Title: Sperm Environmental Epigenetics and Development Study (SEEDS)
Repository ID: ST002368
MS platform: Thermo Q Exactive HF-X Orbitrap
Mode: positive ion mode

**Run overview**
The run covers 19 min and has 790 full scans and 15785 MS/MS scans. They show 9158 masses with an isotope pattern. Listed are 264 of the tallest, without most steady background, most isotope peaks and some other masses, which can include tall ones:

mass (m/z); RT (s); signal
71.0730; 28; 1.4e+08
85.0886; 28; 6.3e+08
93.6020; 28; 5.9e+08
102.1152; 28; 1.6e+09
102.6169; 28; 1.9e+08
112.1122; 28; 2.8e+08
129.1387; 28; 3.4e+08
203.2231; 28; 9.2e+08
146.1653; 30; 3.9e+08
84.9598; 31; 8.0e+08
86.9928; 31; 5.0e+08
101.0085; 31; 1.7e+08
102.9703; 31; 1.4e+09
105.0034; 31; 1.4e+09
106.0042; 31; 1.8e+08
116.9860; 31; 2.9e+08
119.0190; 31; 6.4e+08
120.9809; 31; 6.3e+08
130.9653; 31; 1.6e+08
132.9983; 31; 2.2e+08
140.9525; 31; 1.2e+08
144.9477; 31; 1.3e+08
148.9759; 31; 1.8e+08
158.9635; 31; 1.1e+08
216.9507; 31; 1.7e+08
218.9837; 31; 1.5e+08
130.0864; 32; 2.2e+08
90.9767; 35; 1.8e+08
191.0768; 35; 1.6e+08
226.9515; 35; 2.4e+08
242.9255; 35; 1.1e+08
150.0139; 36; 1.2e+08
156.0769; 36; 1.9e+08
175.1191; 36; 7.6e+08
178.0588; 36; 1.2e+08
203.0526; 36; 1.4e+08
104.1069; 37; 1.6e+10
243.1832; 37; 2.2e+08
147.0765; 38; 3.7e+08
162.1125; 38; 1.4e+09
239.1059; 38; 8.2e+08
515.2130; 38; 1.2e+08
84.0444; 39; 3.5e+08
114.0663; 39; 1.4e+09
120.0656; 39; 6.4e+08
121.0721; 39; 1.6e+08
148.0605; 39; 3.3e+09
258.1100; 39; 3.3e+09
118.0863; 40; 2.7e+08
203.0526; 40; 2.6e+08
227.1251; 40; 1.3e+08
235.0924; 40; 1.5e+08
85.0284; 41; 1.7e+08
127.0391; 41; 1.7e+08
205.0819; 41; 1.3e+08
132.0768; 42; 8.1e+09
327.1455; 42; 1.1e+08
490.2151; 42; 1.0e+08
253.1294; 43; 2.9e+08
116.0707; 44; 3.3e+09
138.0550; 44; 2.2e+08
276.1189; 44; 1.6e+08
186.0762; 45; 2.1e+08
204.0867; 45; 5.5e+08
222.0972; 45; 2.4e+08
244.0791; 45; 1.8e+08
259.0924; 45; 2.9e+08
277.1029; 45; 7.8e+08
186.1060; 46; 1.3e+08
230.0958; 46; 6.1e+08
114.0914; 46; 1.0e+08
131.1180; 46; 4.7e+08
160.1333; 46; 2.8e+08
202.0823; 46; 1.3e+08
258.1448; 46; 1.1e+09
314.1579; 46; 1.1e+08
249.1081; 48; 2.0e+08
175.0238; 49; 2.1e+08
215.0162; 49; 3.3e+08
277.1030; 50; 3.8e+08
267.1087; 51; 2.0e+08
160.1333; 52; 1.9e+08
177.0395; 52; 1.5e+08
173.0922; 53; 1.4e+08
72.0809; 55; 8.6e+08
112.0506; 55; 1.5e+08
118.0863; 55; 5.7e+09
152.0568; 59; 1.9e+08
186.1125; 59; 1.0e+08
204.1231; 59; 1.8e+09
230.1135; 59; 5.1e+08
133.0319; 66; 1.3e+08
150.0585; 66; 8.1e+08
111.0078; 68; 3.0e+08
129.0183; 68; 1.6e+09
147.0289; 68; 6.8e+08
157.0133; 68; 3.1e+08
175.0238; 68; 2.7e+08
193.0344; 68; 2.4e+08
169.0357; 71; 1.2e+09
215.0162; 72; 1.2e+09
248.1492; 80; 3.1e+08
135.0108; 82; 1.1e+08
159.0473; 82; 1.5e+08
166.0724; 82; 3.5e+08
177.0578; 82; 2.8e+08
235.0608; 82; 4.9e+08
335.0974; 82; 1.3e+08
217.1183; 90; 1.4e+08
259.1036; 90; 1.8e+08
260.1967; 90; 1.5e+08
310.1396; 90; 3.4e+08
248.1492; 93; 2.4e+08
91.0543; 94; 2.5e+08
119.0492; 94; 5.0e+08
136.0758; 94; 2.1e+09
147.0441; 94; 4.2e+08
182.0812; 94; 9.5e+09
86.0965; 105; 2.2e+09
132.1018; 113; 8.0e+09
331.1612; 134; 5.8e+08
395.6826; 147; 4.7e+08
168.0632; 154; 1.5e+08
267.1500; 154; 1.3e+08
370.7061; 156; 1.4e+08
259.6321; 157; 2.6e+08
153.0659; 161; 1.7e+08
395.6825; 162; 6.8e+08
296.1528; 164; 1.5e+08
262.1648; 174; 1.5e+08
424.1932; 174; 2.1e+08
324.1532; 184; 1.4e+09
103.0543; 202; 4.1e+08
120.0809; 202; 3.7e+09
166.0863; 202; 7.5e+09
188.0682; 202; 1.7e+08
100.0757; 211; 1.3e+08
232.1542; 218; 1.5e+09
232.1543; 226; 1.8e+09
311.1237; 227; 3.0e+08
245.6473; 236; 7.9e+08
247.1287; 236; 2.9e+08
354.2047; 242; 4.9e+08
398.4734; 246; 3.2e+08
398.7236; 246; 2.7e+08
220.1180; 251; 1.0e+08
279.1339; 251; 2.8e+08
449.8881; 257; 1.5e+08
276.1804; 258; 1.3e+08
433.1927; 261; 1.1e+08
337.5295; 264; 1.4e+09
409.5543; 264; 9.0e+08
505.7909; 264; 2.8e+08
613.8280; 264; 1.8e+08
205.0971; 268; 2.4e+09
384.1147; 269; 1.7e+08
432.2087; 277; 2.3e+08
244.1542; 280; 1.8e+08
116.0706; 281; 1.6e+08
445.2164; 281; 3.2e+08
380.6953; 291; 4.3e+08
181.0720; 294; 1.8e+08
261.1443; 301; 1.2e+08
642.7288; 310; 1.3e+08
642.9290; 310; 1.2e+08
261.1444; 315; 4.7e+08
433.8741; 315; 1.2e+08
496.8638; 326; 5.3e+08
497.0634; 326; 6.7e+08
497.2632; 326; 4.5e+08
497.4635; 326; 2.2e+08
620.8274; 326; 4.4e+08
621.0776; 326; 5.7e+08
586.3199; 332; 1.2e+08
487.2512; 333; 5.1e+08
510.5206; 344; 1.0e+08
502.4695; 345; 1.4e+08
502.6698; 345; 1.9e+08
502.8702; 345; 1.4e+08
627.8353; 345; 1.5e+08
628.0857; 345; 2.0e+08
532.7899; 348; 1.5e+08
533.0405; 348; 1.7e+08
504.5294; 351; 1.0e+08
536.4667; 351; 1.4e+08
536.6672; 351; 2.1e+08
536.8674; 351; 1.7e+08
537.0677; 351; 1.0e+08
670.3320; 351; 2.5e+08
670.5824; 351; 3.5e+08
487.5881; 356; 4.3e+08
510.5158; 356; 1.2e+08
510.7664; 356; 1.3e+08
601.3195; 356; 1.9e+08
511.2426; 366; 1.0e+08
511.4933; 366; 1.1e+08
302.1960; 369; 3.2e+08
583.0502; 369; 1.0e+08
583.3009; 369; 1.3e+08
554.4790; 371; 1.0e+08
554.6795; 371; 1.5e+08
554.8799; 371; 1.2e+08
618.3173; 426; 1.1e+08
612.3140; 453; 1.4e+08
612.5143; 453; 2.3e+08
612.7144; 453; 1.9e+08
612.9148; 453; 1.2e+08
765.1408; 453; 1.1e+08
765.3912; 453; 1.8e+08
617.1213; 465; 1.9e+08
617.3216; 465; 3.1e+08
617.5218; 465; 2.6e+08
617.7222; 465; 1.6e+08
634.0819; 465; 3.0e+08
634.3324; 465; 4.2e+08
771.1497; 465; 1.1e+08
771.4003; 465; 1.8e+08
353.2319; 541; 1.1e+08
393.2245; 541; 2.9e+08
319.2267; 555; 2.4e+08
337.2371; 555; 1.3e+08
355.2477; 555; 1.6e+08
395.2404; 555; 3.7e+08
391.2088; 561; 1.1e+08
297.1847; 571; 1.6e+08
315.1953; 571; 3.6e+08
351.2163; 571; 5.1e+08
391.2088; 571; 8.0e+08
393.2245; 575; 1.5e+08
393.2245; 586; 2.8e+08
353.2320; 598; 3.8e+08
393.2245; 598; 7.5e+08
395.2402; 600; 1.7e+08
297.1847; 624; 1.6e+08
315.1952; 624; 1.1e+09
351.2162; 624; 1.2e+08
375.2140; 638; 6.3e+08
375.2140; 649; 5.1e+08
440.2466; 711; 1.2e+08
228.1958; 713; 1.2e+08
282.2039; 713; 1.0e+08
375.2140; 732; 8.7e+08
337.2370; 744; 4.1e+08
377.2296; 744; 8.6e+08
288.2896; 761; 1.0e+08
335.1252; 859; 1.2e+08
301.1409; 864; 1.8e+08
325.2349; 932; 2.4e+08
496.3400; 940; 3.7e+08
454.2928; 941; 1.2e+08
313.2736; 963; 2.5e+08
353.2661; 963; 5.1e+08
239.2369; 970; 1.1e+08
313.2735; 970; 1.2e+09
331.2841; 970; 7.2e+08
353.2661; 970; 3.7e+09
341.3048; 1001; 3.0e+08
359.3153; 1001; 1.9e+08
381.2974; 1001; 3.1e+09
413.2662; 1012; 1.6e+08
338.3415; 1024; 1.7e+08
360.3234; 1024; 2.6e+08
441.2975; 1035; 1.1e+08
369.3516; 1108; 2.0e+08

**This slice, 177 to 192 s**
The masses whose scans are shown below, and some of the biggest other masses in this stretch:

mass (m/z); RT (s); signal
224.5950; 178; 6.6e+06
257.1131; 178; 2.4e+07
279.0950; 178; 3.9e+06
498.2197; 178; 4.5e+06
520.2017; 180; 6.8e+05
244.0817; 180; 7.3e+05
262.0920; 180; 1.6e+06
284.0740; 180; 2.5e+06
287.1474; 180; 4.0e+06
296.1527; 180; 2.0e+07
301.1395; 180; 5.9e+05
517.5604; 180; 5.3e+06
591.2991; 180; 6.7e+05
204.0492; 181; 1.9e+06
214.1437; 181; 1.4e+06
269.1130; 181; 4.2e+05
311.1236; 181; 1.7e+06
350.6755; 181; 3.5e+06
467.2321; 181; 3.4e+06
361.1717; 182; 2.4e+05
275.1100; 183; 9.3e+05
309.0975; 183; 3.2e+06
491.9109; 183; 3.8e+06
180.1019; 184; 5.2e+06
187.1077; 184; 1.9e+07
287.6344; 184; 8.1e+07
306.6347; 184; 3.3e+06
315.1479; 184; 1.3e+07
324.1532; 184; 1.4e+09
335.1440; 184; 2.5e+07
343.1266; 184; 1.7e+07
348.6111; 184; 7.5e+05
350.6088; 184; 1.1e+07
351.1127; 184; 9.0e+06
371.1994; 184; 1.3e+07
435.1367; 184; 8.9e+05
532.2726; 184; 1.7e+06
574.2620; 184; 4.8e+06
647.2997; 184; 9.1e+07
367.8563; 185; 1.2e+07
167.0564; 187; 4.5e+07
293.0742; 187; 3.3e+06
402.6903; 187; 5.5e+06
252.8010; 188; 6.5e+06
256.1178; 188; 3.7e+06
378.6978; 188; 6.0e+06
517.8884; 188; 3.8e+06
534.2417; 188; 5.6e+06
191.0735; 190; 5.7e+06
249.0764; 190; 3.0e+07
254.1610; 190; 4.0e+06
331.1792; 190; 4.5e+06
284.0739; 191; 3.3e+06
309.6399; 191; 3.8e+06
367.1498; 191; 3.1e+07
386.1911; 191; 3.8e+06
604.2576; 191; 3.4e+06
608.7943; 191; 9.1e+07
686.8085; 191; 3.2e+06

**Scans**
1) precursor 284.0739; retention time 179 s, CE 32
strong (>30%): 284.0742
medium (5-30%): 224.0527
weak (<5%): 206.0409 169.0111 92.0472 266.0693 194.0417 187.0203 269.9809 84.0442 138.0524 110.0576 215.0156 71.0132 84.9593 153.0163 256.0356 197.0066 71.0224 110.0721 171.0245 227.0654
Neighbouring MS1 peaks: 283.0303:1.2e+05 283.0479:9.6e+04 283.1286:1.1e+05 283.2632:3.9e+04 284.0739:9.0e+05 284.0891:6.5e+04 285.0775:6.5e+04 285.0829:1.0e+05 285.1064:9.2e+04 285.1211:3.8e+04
Ion C10H15NNaO7+, likely [M+Na]+ of C10H15NO7; structure open. Estimated probability 0.96.
Peak assignments: 284.0742 = C10H15NNaO7+ precursor | 224.0527 = C8H11NNaO5+ | 215.0156 = C6H8NaO7+ | 197.0066 = C6H6NaO6+ | 194.0417 = C7H9NNaO4+ | 169.0111 = C5H6NaO5+ | 153.0163 = C5H6NaO4+ | 138.0524 = C5H9NNaO2+ | 110.0576 = C4H9NNaO+ | 92.0472 = C4H7NNa+ | 84.0442 = C4H6NO+ | 71.0132 = C3H3O2+
Candidates for C10H15NO7 [M+Na]+, with the chance of each: O=CC(O)C(O)C(O)C(=O)N1CCCC1C(=O)O (in silico) (6%) | COC(=O)C(O)C(O)C(=O)N1CCCC1C(=O)O (in silico) (4%) | other (90%)

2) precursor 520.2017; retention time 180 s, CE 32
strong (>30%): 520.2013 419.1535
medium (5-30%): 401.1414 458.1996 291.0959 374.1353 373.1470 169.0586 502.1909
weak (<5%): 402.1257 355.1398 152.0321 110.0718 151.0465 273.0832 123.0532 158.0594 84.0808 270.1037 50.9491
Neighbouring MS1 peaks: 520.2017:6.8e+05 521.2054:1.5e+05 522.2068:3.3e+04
Best ion formula, uncertain: C21H31N5NaO9+. Estimated probability 0.80.
Peak assignments: 520.2013 = C21H31N5NaO9+ precursor | 502.1909 = C21H29N5NaO8+ | 419.1535 = C17H24N4NaO7+ | 402.1257 = C14H20N5O9+ | 401.1414 = C14H24N3NaO9+• | 374.1353 = C18H20N3O6+ | 373.1470 = C15H26NaO9+ | 291.0959 = C12H16N2NaO5+ | 273.0832 = C9H13N4O6+ | 169.0586 = C5H10N2NaO3+ | 158.0594 = C10H8NO+ | 152.0321 = C5H7NNaO3+ | 123.0532 = C4H8N2NaO+ | 110.0718 = C5H8N3+ | 84.0808 = C5H10N+

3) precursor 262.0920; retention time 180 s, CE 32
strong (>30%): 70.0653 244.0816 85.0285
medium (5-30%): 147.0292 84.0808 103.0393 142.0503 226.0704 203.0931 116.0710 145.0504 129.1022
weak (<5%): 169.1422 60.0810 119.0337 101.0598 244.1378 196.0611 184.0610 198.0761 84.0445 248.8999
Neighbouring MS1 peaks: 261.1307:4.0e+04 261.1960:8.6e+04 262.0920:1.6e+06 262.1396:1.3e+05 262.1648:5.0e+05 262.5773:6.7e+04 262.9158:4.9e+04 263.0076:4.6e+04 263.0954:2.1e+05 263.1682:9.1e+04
Appears at about the same time as scan 1, and together they fit one molecule, C10H15NO7, as [M+Na]+ there and [M+H]+ here. The ion is then C10H16NO7+.
Peak assignments: 244.0816 = C10H14NO6+ | 226.0704 = C10H12NO5+ | 147.0292 = C5H7O5+ | 145.0504 = C6H9O4+ | 142.0503 = C6H8NO3+ | 119.0337 = C4H7O4+ | 116.0710 = C5H10NO2+ | 103.0393 = C4H7O3+ | 85.0285 = C4H5O2+ | 84.0808 = C5H10N+ | 70.0653 = C4H8N+ | 60.0810 = C3H10N+
Candidates for C10H15NO7 [M+H]+, with the chance of each: O=CC(O)C(O)C(O)C(=O)N1CCCC1C(=O)O (in silico) (12%) | O=C(O)C1CCCN1C(=O)C1OC(O)C(O)C1O (in silico) (4%) | other (84%)

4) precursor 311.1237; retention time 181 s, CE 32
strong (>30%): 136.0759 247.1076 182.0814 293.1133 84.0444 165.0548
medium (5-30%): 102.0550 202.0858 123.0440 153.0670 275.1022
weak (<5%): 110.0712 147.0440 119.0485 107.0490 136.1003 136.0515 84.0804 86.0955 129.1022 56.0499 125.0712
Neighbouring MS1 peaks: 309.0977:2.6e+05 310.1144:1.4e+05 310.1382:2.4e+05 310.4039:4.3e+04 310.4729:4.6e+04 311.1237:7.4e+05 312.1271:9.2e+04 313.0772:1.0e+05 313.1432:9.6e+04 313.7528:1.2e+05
[M+H]+ of alpha-Glutamyl-Tyrosine (C14H18N2O6); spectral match. NC(CCC(=O)O)C(O)=NC(Cc1ccc(O)cc1)C(=O)O.
Peak assignments: 293.1133 = C14H17N2O5+ | 247.1076 = C13H15N2O3+ | 202.0858 = C12H12NO2+ | 182.0814 = C9H12NO3+ | 165.0548 = C9H9O3+ from *C(Cc1ccc(O)cc1)C(=O)O | 136.0759 = C8H10NO+ tyrosine immonium | 102.0550 = C4H8NO2+ from *C(N)CCC(=O)O | 84.0444 = C4H6NO+

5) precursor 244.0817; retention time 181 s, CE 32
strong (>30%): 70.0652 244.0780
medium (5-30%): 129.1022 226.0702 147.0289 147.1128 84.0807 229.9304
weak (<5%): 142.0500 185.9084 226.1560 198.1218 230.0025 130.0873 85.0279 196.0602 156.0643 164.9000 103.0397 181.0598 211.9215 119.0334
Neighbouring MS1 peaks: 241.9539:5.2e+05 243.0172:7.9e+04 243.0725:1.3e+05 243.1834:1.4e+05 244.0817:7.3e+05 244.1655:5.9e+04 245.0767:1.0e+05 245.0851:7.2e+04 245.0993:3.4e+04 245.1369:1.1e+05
Ion formula C10H14NO6+; adduct and structure open. This ion alone may not settle the call. Estimated probability 0.96.
Peak assignments: 226.0702 = C10H12NO5+ | 147.0289 = C5H7O5+ | 142.0500 = C6H8NO3+ | 84.0807 = C5H10N+ | 70.0652 = C4H8N+

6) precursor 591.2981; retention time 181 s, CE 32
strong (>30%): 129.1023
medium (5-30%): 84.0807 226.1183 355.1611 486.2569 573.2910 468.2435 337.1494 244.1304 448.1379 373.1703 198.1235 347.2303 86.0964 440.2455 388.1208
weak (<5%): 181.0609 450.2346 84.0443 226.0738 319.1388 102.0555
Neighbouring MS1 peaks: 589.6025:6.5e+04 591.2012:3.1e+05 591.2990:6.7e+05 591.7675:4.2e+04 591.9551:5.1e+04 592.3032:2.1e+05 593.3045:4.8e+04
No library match. No formula scored well. By mass alone: 129.1023 C6H13N2O+, 86.0964 C5H12N+, 84.0807 C5H10N+. Commonly read as 84.0807 (lysine or pipecolate immonium), though other structures fit.

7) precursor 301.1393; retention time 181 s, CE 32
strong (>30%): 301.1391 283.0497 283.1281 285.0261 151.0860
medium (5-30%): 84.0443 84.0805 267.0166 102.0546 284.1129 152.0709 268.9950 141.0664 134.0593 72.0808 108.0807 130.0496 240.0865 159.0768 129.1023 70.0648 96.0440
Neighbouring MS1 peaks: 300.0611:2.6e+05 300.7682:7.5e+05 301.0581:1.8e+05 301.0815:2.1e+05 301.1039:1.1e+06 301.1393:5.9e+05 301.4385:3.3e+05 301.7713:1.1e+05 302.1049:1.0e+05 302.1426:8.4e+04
Ion formula C13H21N2O6+; adduct and structure open. This ion alone may not settle the call. Estimated probability 0.93. The spectrum may be mixed.
Peak assignments: 301.1391 = C13H21N2O6+ precursor | 284.1129 = C13H18NO6+ | 283.1281 = C13H19N2O5+ | 240.0865 = C11H14NO5+ | 159.0768 = C6H11N2O3+ | 152.0709 = C8H10NO2+ | 151.0860 = C8H11N2O+ | 141.0664 = C6H9N2O2+ | 134.0593 = C8H8NO+ | 130.0496 = C5H8NO3+ | 129.1023 = C6H13N2O+ | 108.0807 = C7H10N+ | 102.0546 = C4H8NO2+ | 96.0440 = C5H6NO+ | 84.0805 = C5H10N+ | 84.0443 = C4H6NO+ | 72.0808 = C4H10N+ | 70.0648 = C4H8N+

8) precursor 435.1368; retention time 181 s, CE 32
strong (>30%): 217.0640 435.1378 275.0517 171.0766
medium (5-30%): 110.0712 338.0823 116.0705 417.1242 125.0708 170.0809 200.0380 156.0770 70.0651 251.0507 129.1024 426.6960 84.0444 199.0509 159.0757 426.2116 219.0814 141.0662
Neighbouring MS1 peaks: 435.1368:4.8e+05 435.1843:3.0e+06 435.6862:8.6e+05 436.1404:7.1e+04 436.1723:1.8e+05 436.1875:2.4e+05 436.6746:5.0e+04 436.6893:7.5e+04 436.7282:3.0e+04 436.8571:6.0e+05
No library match. Formula candidates: C15H23N4O11+ 0.23. By mass alone: 171.0766 C7H11N2O3+, 156.0770 C6H10N3O2+, 141.0662 C6H9N2O2+, 129.1024 C6H13N2O+, 125.0708 C6H9N2O+, 116.0705 C5H10NO2+, 110.0712 C5H8N3+, 84.0444 C4H6NO+, 70.0651 C4H8N+. Commonly read as 110.0712 (histidine immonium), though other structures fit. The spectrum may be mixed.

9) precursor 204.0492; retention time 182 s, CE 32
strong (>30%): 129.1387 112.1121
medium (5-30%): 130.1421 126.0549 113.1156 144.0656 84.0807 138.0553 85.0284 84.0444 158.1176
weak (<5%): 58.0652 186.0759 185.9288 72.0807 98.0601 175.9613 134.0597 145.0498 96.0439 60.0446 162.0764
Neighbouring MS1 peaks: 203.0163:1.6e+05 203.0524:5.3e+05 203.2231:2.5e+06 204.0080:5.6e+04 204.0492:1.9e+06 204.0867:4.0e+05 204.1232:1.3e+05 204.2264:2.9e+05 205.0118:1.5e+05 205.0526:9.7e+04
Ion formula C6H7N5NaO2+; adduct and structure open. This ion alone may not settle the call. Much of the strong signal is not assigned to this ion.

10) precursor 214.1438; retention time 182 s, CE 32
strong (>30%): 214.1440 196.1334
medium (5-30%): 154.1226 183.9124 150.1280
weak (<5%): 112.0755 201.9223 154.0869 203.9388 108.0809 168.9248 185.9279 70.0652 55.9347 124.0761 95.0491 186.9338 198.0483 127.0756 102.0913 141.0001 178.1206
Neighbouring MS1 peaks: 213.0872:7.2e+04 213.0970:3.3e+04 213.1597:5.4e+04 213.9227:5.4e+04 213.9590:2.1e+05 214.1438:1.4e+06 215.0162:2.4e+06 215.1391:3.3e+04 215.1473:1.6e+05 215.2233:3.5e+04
Ion C11H20NO3+, likely [M+H]+ of C11H19NO3; structure open. Estimated probability 0.92.
Peak assignments: 214.1440 = C11H20NO3+ precursor | 196.1334 = C11H18NO2+ | 154.1226 = C9H16NO+ | 154.0869 = C8H12NO2+ | 150.1280 = C10H16N+ | 112.0755 = C6H10NO+ | 108.0809 = C7H10N+ | 70.0652 = C4H8N+

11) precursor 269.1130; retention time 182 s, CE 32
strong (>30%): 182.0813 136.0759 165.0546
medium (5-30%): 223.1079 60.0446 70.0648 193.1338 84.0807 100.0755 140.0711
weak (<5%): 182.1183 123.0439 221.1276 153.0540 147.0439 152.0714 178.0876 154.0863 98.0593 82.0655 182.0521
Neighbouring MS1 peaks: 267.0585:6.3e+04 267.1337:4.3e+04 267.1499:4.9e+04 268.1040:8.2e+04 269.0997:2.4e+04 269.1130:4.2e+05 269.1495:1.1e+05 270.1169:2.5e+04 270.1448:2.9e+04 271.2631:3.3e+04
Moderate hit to Ser-Tyr, c1cc(O)ccc1CC(NC(=O)C(N)CO)C(=O)O; C12H16N2O5 as [M+H]+. The formula is firmer than the structure.
Peak assignments: 223.1079 = C11H15N2O3+ | 182.0813 = C9H12NO3+ | 165.0546 = C9H9O3+ | 147.0439 = C9H7O2+ | 136.0759 = C8H10NO+ | 123.0439 = C7H7O2+ | 60.0446 = C2H6NO+

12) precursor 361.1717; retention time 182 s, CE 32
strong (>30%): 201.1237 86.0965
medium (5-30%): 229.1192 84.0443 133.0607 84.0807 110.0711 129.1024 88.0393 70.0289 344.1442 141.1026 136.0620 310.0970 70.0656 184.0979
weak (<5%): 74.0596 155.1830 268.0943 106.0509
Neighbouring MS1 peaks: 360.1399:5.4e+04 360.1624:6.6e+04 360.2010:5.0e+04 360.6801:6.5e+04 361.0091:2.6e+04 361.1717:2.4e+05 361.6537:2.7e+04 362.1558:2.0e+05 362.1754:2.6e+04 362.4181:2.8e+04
Ion C14H25N4O7+, likely [M+H]+ of C14H24N4O7; structure open. Estimated probability 0.95. Likely class: Polypeptides.
Peak assignments: 344.1442 = C14H22N3O7+ | 229.1192 = C10H17N2O4+ | 201.1237 = C9H17N2O3+ | 184.0979 = C9H14NO3+ | 141.1026 = C7H13N2O+ | 133.0607 = C4H9N2O3+ | 129.1024 = C6H13N2O+ | 110.0711 = C5H8N3+ | 88.0393 = C3H6NO2+ | 86.0965 = C5H12N+ | 84.0807 = C5H10N+ | 84.0443 = C4H6NO+ | 74.0596 = C3H8NO+ | 70.0656 = C4H8N+ | 70.0289 = C3H4NO+
Candidates for C14H24N4O7 [M+H]+, with the chance of each: Asp-Leu-Asn, CC(C)CC(NC(=O)C(N)CC(=O)O)C(=O)NC(CC(N)=O)C(=O)O (15%) | other (85%)

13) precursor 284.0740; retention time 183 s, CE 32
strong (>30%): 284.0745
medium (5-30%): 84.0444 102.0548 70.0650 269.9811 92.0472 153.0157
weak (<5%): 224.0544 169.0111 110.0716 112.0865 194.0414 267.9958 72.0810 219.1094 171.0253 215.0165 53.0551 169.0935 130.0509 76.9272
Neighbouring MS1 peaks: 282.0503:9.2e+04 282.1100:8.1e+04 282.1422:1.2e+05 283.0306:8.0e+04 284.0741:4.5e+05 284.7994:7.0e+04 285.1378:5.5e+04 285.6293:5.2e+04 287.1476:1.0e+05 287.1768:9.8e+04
Ion C10H15NNaO7+, likely [M+Na]+ of C10H15NO7; structure open. A better scan would help confirm this. Estimated probability 0.91.
Peak assignments: 284.0745 = C10H15NNaO7+ precursor | 215.0165 = C6H8NaO7+ | 169.0111 = C5H6NaO5+ | 153.0157 = C5H6NaO4+ | 130.0509 = C5H8NO3+ | 102.0548 = C4H8NO2+ | 92.0472 = C4H7NNa+ | 84.0444 = C4H6NO+ | 72.0810 = C4H10N+ | 70.0650 = C4H8N+

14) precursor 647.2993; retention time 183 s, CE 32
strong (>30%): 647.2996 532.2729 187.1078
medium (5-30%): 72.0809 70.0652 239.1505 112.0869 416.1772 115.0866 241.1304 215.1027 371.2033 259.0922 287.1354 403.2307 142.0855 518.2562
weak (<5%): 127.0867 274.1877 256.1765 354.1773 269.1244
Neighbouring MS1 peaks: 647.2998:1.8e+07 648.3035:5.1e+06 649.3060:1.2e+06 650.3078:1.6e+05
Ion C25H43N8O12+, likely [M+H]+ of C25H42N8O12; structure open. Estimated probability 0.99.
Peak assignments: 647.2996 = C25H43N8O12+ precursor | 532.2729 = C21H38N7O9+ | 518.2562 = C20H36N7O9+ | 403.2307 = C16H31N6O6+ | 287.1354 = C11H19N4O5+ | 274.1877 = C11H24N5O3+ | 269.1244 = C11H17N4O4+ | 259.0922 = C10H15N2O6+ | 256.1765 = C11H22N5O2+ | 241.1304 = C10H17N4O3+ | 239.1505 = C11H19N4O2+ | 215.1027 = C9H15N2O4+ | 187.1078 = C8H15N2O3+ | 142.0855 = C7H12NO2+ | 127.0867 = C6H11N2O+ | 115.0866 = C5H11N2O+ | 112.0869 = C5H10N3+ | 72.0809 = C4H10N+ | 70.0652 = C4H8N+
Candidates for C25H42N8O12 [M+H]+, with the chance of each: CC(C)C(NC(=O)C(N)CC(=O)O)C(=O)NC(CCCNC(=N)N)C(=O)NC(CCC(=O)O)C(=O)NC(CCC(=O)O)C(=O)O (in silico) (20%) | other (80%)

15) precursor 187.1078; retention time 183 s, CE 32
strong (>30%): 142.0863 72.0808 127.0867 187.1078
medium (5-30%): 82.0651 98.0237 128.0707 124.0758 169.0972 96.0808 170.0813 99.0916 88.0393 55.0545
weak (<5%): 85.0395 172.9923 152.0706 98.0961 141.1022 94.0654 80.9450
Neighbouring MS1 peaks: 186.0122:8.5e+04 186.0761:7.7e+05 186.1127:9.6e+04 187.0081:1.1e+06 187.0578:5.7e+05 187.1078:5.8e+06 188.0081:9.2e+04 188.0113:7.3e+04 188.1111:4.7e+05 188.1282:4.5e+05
Elutes with scan 14, which has this ion among its fragments, so it may be a piece broken off in the ion source. Going by this scan only: Ion formula C8H15N2O3+; adduct and structure open. Estimated probability 0.99.
Peak assignments: 187.1078 = C8H15N2O3+ precursor | 170.0813 = C8H12NO3+ | 169.0972 = C8H13N2O2+ | 142.0863 = C7H12NO2+ | 128.0707 = C6H10NO2+ | 127.0867 = C6H11N2O+ | 124.0758 = C7H10NO+ | 99.0916 = C5H11N2+ | 98.0237 = C4H4NO2+ | 96.0808 = C6H10N+ | 88.0393 = C3H6NO2+ | 82.0651 = C5H8N+ | 72.0808 = C4H10N+ | 55.0545 = C4H7+

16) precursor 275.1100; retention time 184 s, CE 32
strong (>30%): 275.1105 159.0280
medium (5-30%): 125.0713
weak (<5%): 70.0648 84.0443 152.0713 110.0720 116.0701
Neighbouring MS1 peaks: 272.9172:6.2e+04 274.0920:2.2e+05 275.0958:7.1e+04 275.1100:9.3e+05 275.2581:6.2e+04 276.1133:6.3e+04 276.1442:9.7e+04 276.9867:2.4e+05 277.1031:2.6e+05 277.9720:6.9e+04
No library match. No formula scored well. By mass alone: 125.0713 C6H9N2O+, 84.0443 C4H6NO+, 70.0648 C4H8N+.

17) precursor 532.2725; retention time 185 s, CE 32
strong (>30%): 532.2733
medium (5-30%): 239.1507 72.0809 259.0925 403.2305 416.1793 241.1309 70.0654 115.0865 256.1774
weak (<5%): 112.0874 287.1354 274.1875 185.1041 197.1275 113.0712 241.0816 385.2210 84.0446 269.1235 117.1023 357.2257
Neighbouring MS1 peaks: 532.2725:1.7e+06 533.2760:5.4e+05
Appears at about the same time as scan 14, whose fragments include this mass, so it may be a piece formed before the scan. Going by this scan only: Ion C21H38N7O9+, likely [M+H]+ of C21H37N7O9; structure open. Estimated probability 1.00.
Peak assignments: 532.2733 = C21H38N7O9+ precursor | 403.2305 = C16H31N6O6+ | 357.2257 = C15H29N6O4+ | 287.1354 = C11H19N4O5+ | 274.1875 = C11H24N5O3+ | 269.1235 = C10H21O8+ | 259.0925 = C10H15N2O6+ | 256.1774 = C11H22N5O2+ | 241.1309 = C12H19NO4+• | 241.0816 = C10H13N2O5+ | 239.1507 = C11H19N4O2+ | 197.1275 = C8H15N5O+• | 185.1041 = C7H13N4O2+ | 117.1023 = C5H13N2O+ | 115.0865 = C5H11N2O+ | 113.0712 = C5H9N2O+ | 112.0874 = C5H10N3+ | 84.0446 = C4H6NO+ | 72.0809 = C4H10N+ | 70.0654 = C4H8N+
Candidates for C21H37N7O9 [M+H]+, with the chance of each: CC(C)C(N)C(=O)NC(CCCNC(=N)N)C(=O)NC(CCC(=O)O)C(=O)NC(CCC(=O)O)C(=O)O (in silico) (13%) | other (87%)

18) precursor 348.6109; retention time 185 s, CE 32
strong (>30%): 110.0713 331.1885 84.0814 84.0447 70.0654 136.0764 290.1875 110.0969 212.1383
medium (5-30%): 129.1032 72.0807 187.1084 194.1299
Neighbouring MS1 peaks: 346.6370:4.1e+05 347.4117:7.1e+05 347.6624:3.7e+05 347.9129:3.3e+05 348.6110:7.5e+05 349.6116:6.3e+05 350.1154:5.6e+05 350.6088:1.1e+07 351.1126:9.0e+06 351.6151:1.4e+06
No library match. No formula scored well. By mass alone: 110.0969 C7H12N+, 110.0713 C5H8N3+, 84.0814 C5H10N+, 84.0447 C4H6NO+, 72.0807 C4H10N+, 70.0654 C4H8N+. Commonly read as 110.0713 (histidine immonium), 84.0814 (lysine or pipecolate immonium), 84.0447 (glutamate or glutamine fragment), though other structures fit.

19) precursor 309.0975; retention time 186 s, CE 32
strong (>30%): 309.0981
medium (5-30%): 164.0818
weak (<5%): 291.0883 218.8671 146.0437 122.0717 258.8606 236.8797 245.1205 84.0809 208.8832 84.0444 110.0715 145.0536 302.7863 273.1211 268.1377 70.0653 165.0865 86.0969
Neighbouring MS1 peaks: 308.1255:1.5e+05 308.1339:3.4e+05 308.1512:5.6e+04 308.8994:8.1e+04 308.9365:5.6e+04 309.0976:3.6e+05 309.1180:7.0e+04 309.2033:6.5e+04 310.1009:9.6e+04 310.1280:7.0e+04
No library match. No formula scored well. Mass differences fit H2O to 291.0883, HCl to 273.1211. By mass alone: 122.0717 C6H8N3+, 110.0715 C5H8N3+, 86.0969 C5H12N+, 84.0809 C5H10N+, 84.0444 C4H6NO+, 70.0653 C4H8N+. Commonly read as 110.0715 (histidine immonium), 84.0809 (lysine or pipecolate immonium), 84.0444 (glutamate or glutamine fragment), though other structures fit.

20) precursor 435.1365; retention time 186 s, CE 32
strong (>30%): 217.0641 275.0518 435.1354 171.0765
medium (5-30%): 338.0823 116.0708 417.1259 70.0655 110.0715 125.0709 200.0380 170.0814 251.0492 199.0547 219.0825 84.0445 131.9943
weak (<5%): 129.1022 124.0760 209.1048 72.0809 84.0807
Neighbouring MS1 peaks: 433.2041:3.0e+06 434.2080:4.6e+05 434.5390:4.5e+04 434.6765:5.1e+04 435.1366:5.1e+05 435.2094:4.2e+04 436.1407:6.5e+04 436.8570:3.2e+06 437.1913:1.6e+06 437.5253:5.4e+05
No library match. Formula candidates: C16H27N4O6S2+ 0.10. Mass differences fit H2O to 417.1259. By mass alone: 171.0765 C7H11N2O3+, 170.0814 C8H12NO3+, 125.0709 C6H9N2O+, 116.0708 C5H10NO2+, 110.0715 C5H8N3+, 84.0445 C4H6NO+, 70.0655 C4H8N+. Commonly read as 110.0715 (histidine immonium), 70.0655 (proline immonium), though other structures fit.

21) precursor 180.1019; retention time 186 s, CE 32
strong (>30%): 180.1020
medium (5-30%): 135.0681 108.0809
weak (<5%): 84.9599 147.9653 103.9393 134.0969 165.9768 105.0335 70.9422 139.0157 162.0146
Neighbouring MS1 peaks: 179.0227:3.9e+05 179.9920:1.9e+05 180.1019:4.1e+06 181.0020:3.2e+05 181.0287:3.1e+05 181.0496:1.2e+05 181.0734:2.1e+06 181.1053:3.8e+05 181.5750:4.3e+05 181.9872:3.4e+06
Ion formula C10H14NO2+; adduct and structure open. Estimated probability 1.00.
Peak assignments: 180.1020 = C10H14NO2+ precursor | 135.0681 = C8H9NO+• | 134.0969 = C9H12N+ | 108.0809 = C7H10N+ | 105.0335 = C7H5O+

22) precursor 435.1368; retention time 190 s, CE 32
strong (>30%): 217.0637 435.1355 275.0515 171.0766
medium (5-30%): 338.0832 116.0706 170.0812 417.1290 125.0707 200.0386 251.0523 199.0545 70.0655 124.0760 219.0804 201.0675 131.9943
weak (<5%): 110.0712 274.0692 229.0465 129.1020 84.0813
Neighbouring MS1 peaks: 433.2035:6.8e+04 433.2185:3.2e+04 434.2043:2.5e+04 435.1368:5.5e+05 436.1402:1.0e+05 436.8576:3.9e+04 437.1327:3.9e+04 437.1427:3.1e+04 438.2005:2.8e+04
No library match. No formula scored well. By mass alone: 171.0766 C7H11N2O3+, 170.0812 C8H12NO3+, 125.0707 C6H9N2O+, 124.0760 C7H10NO+, 116.0706 C5H10NO2+, 70.0655 C4H8N+.

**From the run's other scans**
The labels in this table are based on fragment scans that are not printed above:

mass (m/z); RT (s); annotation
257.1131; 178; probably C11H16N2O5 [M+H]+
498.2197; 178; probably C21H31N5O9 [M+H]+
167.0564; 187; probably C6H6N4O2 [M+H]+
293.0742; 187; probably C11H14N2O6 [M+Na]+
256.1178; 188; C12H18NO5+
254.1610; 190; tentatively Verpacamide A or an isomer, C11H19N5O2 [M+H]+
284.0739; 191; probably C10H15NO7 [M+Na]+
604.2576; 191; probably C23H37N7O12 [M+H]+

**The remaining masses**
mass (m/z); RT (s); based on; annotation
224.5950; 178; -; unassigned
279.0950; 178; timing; probably [M+Na]+ of the molecule that gives 257.1131 (C11H16N2O5)
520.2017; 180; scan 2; tentatively C21H31N5NaO9+
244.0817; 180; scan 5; probably C10H14NO6+
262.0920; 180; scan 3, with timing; probably [M+H]+ of the molecule that gives 284.0740 (C10H15NO7)
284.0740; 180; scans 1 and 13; probably C10H15NO7 [M+Na]+
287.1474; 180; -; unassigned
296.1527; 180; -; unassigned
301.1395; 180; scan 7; probably C13H21N2O6+ (the spectrum may be mixed)
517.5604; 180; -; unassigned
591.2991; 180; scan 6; unassigned
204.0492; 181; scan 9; probably C6H7N5NaO2+ (the spectrum may be mixed)
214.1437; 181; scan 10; probably C11H19NO3 [M+H]+
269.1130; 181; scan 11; tentatively Ser-Tyr or an isomer, C12H16N2O5 [M+H]+
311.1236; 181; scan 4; putatively alpha-Glutamyl-Tyrosine, C14H18N2O6 [M+H]+
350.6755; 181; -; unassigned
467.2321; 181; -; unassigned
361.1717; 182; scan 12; probably C14H24N4O7 [M+H]+
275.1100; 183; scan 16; unassigned
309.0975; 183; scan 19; unassigned
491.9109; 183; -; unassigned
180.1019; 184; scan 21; C10H14NO2+
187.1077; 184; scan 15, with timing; C8H15N2O3+, probably an in-source fragment of the molecule that gives 647.2997 (C25H42N8O12)
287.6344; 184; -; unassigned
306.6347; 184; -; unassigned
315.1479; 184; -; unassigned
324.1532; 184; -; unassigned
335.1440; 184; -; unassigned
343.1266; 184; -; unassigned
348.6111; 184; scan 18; unassigned
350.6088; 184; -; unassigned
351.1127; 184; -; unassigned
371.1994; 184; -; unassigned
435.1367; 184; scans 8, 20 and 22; unassigned
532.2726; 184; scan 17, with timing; C21H38N7O9+, probably an in-source fragment of the molecule that gives 647.2997 (C25H42N8O12)
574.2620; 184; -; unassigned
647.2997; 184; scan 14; probably C25H42N8O12 [M+H]+
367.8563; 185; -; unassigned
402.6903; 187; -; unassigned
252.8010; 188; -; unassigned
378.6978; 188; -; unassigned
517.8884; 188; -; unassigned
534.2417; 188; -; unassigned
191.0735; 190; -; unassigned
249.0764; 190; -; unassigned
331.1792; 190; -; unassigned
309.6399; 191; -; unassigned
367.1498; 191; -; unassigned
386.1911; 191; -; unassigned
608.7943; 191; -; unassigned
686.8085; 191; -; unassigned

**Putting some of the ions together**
- At 178 s, 2 masses probably come from one molecule, C11H16N2O5: 257.1131 [M+H]+ and 279.0950 [M+Na]+.
- At 180 s, 2 masses probably come from one molecule, C10H15NO7: 284.0740 [M+Na]+ and 262.0920 [M+H]+.
- At 184 s, 3 masses probably come from one molecule, C25H42N8O12: 647.2997 [M+H]+, 187.1077 fragment and 532.2726 fragment.